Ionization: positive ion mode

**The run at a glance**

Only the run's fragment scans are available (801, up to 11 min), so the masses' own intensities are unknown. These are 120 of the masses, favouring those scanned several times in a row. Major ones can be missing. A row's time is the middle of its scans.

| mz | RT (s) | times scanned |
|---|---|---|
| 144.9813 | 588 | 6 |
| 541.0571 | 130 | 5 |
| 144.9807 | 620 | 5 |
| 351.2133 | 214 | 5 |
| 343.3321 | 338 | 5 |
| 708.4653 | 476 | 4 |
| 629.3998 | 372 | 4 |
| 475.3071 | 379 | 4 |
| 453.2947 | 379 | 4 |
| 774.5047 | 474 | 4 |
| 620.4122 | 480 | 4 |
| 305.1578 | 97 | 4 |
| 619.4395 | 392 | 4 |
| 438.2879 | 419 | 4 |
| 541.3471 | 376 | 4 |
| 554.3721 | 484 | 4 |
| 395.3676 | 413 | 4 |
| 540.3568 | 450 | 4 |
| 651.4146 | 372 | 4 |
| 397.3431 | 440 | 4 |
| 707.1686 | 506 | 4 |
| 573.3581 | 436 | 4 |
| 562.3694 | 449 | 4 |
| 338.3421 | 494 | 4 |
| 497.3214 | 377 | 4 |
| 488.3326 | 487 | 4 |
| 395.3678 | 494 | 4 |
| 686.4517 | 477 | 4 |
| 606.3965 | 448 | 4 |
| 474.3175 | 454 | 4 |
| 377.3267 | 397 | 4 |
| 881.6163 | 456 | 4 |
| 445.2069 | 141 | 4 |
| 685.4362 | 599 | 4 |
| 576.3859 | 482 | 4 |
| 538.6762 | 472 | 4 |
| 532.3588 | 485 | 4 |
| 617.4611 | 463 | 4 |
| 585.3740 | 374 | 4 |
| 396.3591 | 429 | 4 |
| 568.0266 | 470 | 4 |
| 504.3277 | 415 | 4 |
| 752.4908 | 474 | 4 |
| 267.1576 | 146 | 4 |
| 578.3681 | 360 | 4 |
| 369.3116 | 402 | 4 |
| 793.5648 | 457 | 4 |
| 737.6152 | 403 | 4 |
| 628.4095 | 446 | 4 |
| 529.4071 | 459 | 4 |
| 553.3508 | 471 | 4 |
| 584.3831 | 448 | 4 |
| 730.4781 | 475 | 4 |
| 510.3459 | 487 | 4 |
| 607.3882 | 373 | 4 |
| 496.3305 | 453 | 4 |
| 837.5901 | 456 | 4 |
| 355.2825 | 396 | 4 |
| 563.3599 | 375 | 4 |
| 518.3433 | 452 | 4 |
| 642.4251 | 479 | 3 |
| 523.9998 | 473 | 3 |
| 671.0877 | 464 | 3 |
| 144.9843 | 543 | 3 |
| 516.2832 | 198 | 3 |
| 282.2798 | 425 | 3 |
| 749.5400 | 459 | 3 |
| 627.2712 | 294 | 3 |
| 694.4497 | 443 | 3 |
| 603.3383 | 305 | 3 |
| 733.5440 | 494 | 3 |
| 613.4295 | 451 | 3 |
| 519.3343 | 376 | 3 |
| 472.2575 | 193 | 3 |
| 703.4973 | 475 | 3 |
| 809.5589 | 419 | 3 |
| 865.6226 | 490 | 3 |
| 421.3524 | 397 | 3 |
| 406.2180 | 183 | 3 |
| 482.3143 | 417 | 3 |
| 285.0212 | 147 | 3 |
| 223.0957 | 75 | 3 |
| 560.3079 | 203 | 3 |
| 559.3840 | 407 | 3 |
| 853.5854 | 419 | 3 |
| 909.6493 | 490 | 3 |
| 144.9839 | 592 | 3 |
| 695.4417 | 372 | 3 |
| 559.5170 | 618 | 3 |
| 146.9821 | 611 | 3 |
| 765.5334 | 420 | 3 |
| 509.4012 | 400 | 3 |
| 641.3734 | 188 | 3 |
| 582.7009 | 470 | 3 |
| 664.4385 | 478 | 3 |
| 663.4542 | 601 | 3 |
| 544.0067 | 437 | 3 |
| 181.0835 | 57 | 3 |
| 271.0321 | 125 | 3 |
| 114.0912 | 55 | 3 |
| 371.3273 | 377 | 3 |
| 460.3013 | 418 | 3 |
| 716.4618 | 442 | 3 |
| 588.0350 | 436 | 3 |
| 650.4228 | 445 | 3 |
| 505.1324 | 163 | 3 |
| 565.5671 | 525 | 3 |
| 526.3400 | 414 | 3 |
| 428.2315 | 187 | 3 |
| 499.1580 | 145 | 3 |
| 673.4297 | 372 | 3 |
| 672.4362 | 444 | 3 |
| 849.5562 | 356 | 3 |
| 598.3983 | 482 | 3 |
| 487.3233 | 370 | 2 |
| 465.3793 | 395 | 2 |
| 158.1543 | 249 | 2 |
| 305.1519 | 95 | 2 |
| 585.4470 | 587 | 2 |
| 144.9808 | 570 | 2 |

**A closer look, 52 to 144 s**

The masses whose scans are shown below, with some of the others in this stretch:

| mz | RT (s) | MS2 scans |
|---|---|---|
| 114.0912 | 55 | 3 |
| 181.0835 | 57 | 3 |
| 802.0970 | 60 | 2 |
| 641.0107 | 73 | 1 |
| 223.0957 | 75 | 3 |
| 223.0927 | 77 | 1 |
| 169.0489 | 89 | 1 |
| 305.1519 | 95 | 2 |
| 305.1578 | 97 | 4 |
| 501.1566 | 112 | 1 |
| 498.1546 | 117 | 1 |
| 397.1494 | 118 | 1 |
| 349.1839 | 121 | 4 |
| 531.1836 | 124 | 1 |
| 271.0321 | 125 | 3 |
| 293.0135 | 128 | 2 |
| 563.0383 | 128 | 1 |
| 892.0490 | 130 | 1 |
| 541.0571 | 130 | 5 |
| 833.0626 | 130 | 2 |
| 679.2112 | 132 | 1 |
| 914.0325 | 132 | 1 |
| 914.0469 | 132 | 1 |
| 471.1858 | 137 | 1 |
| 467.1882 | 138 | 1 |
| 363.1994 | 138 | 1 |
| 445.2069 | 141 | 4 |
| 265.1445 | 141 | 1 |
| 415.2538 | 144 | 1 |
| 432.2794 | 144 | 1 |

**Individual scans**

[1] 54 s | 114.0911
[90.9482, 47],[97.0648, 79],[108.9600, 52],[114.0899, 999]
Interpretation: Best ion formula, uncertain: C6H12NO+. This scan alone may not settle the call.

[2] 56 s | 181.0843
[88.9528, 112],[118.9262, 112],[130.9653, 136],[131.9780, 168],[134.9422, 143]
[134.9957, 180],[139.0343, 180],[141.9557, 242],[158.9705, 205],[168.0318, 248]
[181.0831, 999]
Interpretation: Best ion formula, uncertain: C8H14NaO3+. This scan alone may not settle the call. Much of the strong signal is not assigned to this ion.

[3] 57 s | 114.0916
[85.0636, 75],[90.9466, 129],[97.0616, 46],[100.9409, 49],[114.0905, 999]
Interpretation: Best ion formula, uncertain: C6H12NO+.

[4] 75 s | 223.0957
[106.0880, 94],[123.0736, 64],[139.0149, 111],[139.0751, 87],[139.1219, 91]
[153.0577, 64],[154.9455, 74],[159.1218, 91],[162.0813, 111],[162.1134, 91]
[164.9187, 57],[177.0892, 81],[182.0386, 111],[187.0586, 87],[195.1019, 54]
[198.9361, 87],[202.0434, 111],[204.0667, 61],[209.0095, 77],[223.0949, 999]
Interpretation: Best ion formula, uncertain: C12H15O4+. This scan alone may not settle the call.

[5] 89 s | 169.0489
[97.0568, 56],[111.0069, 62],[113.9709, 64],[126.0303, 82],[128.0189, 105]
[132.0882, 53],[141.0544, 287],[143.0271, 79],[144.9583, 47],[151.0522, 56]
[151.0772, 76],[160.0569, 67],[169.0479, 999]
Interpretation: Composition C8H9O4+; not identified further. This scan alone may not settle the call.

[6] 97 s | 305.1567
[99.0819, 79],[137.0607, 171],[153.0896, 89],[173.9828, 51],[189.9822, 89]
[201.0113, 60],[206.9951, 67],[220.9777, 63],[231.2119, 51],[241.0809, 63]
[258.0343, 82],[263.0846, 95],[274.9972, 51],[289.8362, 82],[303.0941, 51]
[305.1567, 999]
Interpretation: Composition C12H26NaO7+; not identified further. This ion alone may not settle the call.

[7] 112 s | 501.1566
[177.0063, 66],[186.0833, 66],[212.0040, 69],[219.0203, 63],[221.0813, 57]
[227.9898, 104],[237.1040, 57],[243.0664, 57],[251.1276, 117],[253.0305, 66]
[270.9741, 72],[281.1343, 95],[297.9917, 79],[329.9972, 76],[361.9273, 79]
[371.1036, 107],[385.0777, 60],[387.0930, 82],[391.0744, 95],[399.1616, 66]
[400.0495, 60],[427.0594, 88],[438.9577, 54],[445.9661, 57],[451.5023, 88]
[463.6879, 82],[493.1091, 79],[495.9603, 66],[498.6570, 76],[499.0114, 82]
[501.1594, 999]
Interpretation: Best ion formula, uncertain: C20H30NaO13+. This scan alone may not settle the call.

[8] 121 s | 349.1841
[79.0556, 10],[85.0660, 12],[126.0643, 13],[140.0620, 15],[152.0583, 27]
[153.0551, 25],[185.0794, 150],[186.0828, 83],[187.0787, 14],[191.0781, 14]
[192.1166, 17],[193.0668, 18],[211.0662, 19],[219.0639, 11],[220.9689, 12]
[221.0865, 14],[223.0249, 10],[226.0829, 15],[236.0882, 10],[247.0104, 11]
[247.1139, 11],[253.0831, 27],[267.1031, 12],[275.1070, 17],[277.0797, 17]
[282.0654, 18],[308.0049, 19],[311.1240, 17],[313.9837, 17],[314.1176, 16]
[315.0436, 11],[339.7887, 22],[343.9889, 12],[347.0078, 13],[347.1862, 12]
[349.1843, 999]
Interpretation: Composition C14H30NaO8+; not identified further. This ion alone may not settle the call.

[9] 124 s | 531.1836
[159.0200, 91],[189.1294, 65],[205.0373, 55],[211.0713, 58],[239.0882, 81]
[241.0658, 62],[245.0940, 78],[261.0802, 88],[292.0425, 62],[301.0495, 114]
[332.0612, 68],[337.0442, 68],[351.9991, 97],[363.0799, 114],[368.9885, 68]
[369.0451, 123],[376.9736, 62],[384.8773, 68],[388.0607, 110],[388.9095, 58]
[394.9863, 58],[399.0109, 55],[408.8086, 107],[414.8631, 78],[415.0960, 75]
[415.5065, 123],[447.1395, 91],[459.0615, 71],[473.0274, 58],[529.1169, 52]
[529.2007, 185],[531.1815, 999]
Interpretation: Composition C25H32NaO11+; not identified further. This ion alone may not settle the call.

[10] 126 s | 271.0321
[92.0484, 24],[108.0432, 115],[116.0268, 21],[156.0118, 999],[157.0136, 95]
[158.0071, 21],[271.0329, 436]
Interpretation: C9H10N4O2S2, seen as [M+H]+. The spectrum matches sulfamethizole, Cc1nnc(NS(=O)(=O)c2ccc(N)cc2)s1 (MSI level 2). (Benzene and substituted derivatives).
Annotated peaks: 92.0484: C6H6N+ | 116.0268: C3H6N3S+ | 156.0118: C6H6NO2S+ | 271.0329: precursor

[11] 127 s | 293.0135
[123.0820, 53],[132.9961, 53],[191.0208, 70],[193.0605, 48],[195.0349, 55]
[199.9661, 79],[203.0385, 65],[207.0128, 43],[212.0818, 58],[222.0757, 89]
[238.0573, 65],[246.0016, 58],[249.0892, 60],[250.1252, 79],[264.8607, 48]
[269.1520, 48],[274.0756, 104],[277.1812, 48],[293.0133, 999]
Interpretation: Comes out with scan 10, and together they fit one molecule, C9H10N4O2S2, as [M+H]+ there and [M+Na]+ here. So this ion is probably C9H10N4NaO2S2+.

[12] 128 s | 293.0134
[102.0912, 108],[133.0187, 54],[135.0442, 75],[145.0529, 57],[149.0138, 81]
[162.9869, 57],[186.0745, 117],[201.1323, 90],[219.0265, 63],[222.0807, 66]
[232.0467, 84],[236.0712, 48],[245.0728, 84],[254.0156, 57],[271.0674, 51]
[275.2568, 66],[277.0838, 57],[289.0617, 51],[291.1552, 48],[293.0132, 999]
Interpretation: Appears at about the same time as scan 10, and the two masses fit one molecule, C9H10N4O2S2, as [M+H]+ there and [M+Na]+ here. That would make the ion C9H10N4NaO2S2+.

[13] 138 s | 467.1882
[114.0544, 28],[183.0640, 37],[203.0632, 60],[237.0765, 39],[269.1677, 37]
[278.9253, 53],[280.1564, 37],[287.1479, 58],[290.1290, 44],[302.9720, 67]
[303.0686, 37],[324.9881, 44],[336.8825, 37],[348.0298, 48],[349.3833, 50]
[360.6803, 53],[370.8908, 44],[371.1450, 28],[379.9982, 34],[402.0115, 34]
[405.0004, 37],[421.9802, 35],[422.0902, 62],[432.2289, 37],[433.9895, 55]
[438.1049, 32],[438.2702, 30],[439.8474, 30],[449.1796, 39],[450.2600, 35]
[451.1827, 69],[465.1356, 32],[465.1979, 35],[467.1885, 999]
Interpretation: Best ion formula, uncertain: C21H32NaO10+. This scan alone may not settle the call.

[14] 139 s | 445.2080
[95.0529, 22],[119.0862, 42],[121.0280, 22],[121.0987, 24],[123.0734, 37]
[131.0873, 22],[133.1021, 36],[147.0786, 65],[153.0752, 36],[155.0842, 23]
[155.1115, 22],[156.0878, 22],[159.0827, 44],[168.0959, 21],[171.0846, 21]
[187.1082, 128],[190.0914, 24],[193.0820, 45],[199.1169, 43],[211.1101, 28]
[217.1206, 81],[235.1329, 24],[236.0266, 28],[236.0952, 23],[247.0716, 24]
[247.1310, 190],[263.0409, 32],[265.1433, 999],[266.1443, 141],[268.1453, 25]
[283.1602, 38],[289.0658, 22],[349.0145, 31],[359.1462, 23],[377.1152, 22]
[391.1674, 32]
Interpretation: [M+H]+ of C21H32O10; a weak lead is dihydrophaseic acid 4-O-glucoside, CC(C=CC1(O)C2(C)COC1(C)CC(OC1OC(CO)C(O)C(O)C1O)C2)=CC(=O)O or something close to it. This scan alone may not settle the call. (p = 0.54).
Chance of each structure for C21H32O10 [M+H]+: 0.46 dihydrophaseic acid 4-O-glucoside, CC(C=CC1(O)C2(C)COC1(C)CC(OC1OC(CO)C(O)C(O)C1O)C2)=CC(=O)O | 0.54 other
Annotated peaks: 119.0862: C9H11+ | 265.1433: C15H21O4+

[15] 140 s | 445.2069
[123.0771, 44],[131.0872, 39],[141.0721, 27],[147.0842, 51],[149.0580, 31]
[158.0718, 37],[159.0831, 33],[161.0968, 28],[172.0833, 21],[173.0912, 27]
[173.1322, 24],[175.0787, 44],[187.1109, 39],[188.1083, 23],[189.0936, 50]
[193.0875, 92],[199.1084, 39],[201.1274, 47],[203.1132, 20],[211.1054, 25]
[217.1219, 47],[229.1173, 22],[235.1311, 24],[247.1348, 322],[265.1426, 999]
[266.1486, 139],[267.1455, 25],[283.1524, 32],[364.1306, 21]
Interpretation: Likely formula C21H32O10 ([M+H]+, ion C21H33O10+). This scan alone may not settle the call. (p = 0.82).
Chance of each structure for C21H32O10 [M+H]+: 0.19 dihydrophaseic acid 4-O-glucoside, CC(C=CC1(O)C2(C)COC1(C)CC(OC1OC(CO)C(O)C(O)C1O)C2)=CC(=O)O | 0.81 other
Annotated peaks: 201.1274: C14H17O+ | 217.1219: C14H17O2+ | 265.1426: C15H21O4+

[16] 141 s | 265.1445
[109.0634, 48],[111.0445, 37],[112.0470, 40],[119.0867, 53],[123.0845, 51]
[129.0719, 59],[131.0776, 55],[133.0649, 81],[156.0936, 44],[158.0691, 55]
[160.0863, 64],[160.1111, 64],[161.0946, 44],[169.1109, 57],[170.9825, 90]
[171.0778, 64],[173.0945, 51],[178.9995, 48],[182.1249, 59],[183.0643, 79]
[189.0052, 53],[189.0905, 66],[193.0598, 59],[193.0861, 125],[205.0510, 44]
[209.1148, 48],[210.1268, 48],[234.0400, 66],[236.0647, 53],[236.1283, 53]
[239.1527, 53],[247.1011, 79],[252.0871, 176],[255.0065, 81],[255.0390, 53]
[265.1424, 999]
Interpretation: Composition C15H21O4+; not identified further. This scan alone may not settle the call.

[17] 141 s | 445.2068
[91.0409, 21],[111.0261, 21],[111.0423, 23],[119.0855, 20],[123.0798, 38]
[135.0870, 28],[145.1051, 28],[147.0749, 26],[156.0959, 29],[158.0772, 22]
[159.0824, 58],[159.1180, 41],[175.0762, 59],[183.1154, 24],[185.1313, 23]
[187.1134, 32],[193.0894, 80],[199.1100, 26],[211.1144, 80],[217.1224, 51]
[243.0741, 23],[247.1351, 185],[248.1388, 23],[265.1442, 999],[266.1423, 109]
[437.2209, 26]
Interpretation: Composition C21H33O10+; not identified further. This scan alone may not settle the call.

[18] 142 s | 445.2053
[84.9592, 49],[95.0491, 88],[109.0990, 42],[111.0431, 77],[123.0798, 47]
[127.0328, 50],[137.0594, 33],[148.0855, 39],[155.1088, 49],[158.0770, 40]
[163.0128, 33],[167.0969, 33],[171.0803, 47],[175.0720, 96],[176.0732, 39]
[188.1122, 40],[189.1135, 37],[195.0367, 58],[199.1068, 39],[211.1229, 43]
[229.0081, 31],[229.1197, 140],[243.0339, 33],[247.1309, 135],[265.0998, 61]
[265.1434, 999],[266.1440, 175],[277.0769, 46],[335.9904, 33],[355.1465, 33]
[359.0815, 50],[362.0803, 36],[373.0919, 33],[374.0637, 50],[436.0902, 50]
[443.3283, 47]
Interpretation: [M+H]+ of C21H32O10; a weak lead is dihydrophaseic acid 4-O-glucoside, CC(C=CC1(O)C2(C)COC1(C)CC(OC1OC(CO)C(O)C(O)C1O)C2)=CC(=O)O or something close to it. This scan alone may not settle the call. (p = 0.55).
Annotated peaks: 95.0491: C6H7O+ | 111.0431: C6H7O2+ | 123.0798: C8H11O+ | 171.0803: C12H11O+ | 265.1434: C15H21O4+

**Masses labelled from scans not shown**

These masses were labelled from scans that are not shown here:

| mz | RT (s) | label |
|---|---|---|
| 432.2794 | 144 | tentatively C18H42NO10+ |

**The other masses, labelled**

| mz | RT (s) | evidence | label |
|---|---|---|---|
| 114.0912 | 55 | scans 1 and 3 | tentatively C6H12NO+ |
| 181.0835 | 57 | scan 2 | tentatively C8H14NaO3+ (the spectrum may be mixed) |
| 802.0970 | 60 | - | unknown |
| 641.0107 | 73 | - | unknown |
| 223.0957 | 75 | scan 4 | tentatively C12H15O4+ |
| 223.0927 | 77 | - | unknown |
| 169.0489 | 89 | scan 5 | probably C8H9O4+ |
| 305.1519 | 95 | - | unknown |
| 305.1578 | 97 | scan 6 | probably C12H26NaO7+ |
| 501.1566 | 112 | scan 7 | tentatively C20H30NaO13+ |
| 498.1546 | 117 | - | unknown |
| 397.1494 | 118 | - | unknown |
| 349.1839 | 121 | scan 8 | probably C14H30NaO8+ |
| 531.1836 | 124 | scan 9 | probably C25H32NaO11+ |
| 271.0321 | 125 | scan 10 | putatively sulfamethizole, C9H10N4O2S2 [M+H]+, often an added standard |
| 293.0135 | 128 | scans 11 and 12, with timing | probably [M+Na]+ of the molecule that gives 271.0321 (putatively sulfamethizole), often an added standard |
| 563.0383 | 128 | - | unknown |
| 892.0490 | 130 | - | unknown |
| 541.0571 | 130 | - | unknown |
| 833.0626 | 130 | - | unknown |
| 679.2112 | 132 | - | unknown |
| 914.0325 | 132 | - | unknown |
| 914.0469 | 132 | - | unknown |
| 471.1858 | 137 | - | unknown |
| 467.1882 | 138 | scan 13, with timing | probably [M+Na]+ of the molecule that gives 445.2069 (tentatively dihydrophaseic acid 4-O-glucoside or an isomer) |
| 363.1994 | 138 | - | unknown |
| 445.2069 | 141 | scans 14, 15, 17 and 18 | tentatively dihydrophaseic acid 4-O-glucoside or an isomer, C21H32O10 [M+H]+ |
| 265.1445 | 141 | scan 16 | probably C15H21O4+ |
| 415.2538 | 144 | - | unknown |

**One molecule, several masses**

- At 125 s, 2 masses probably come from one molecule, putatively sulfamethizole (C9H10N4O2S2), often an added standard: 271.0321 [M+H]+ and 293.0135 [M+Na]+.
- At 141 s, 2 masses probably come from one molecule, tentatively dihydrophaseic acid 4-O-glucoside or an isomer (C21H32O10): 445.2069 [M+H]+ and 467.1882 [M+Na]+.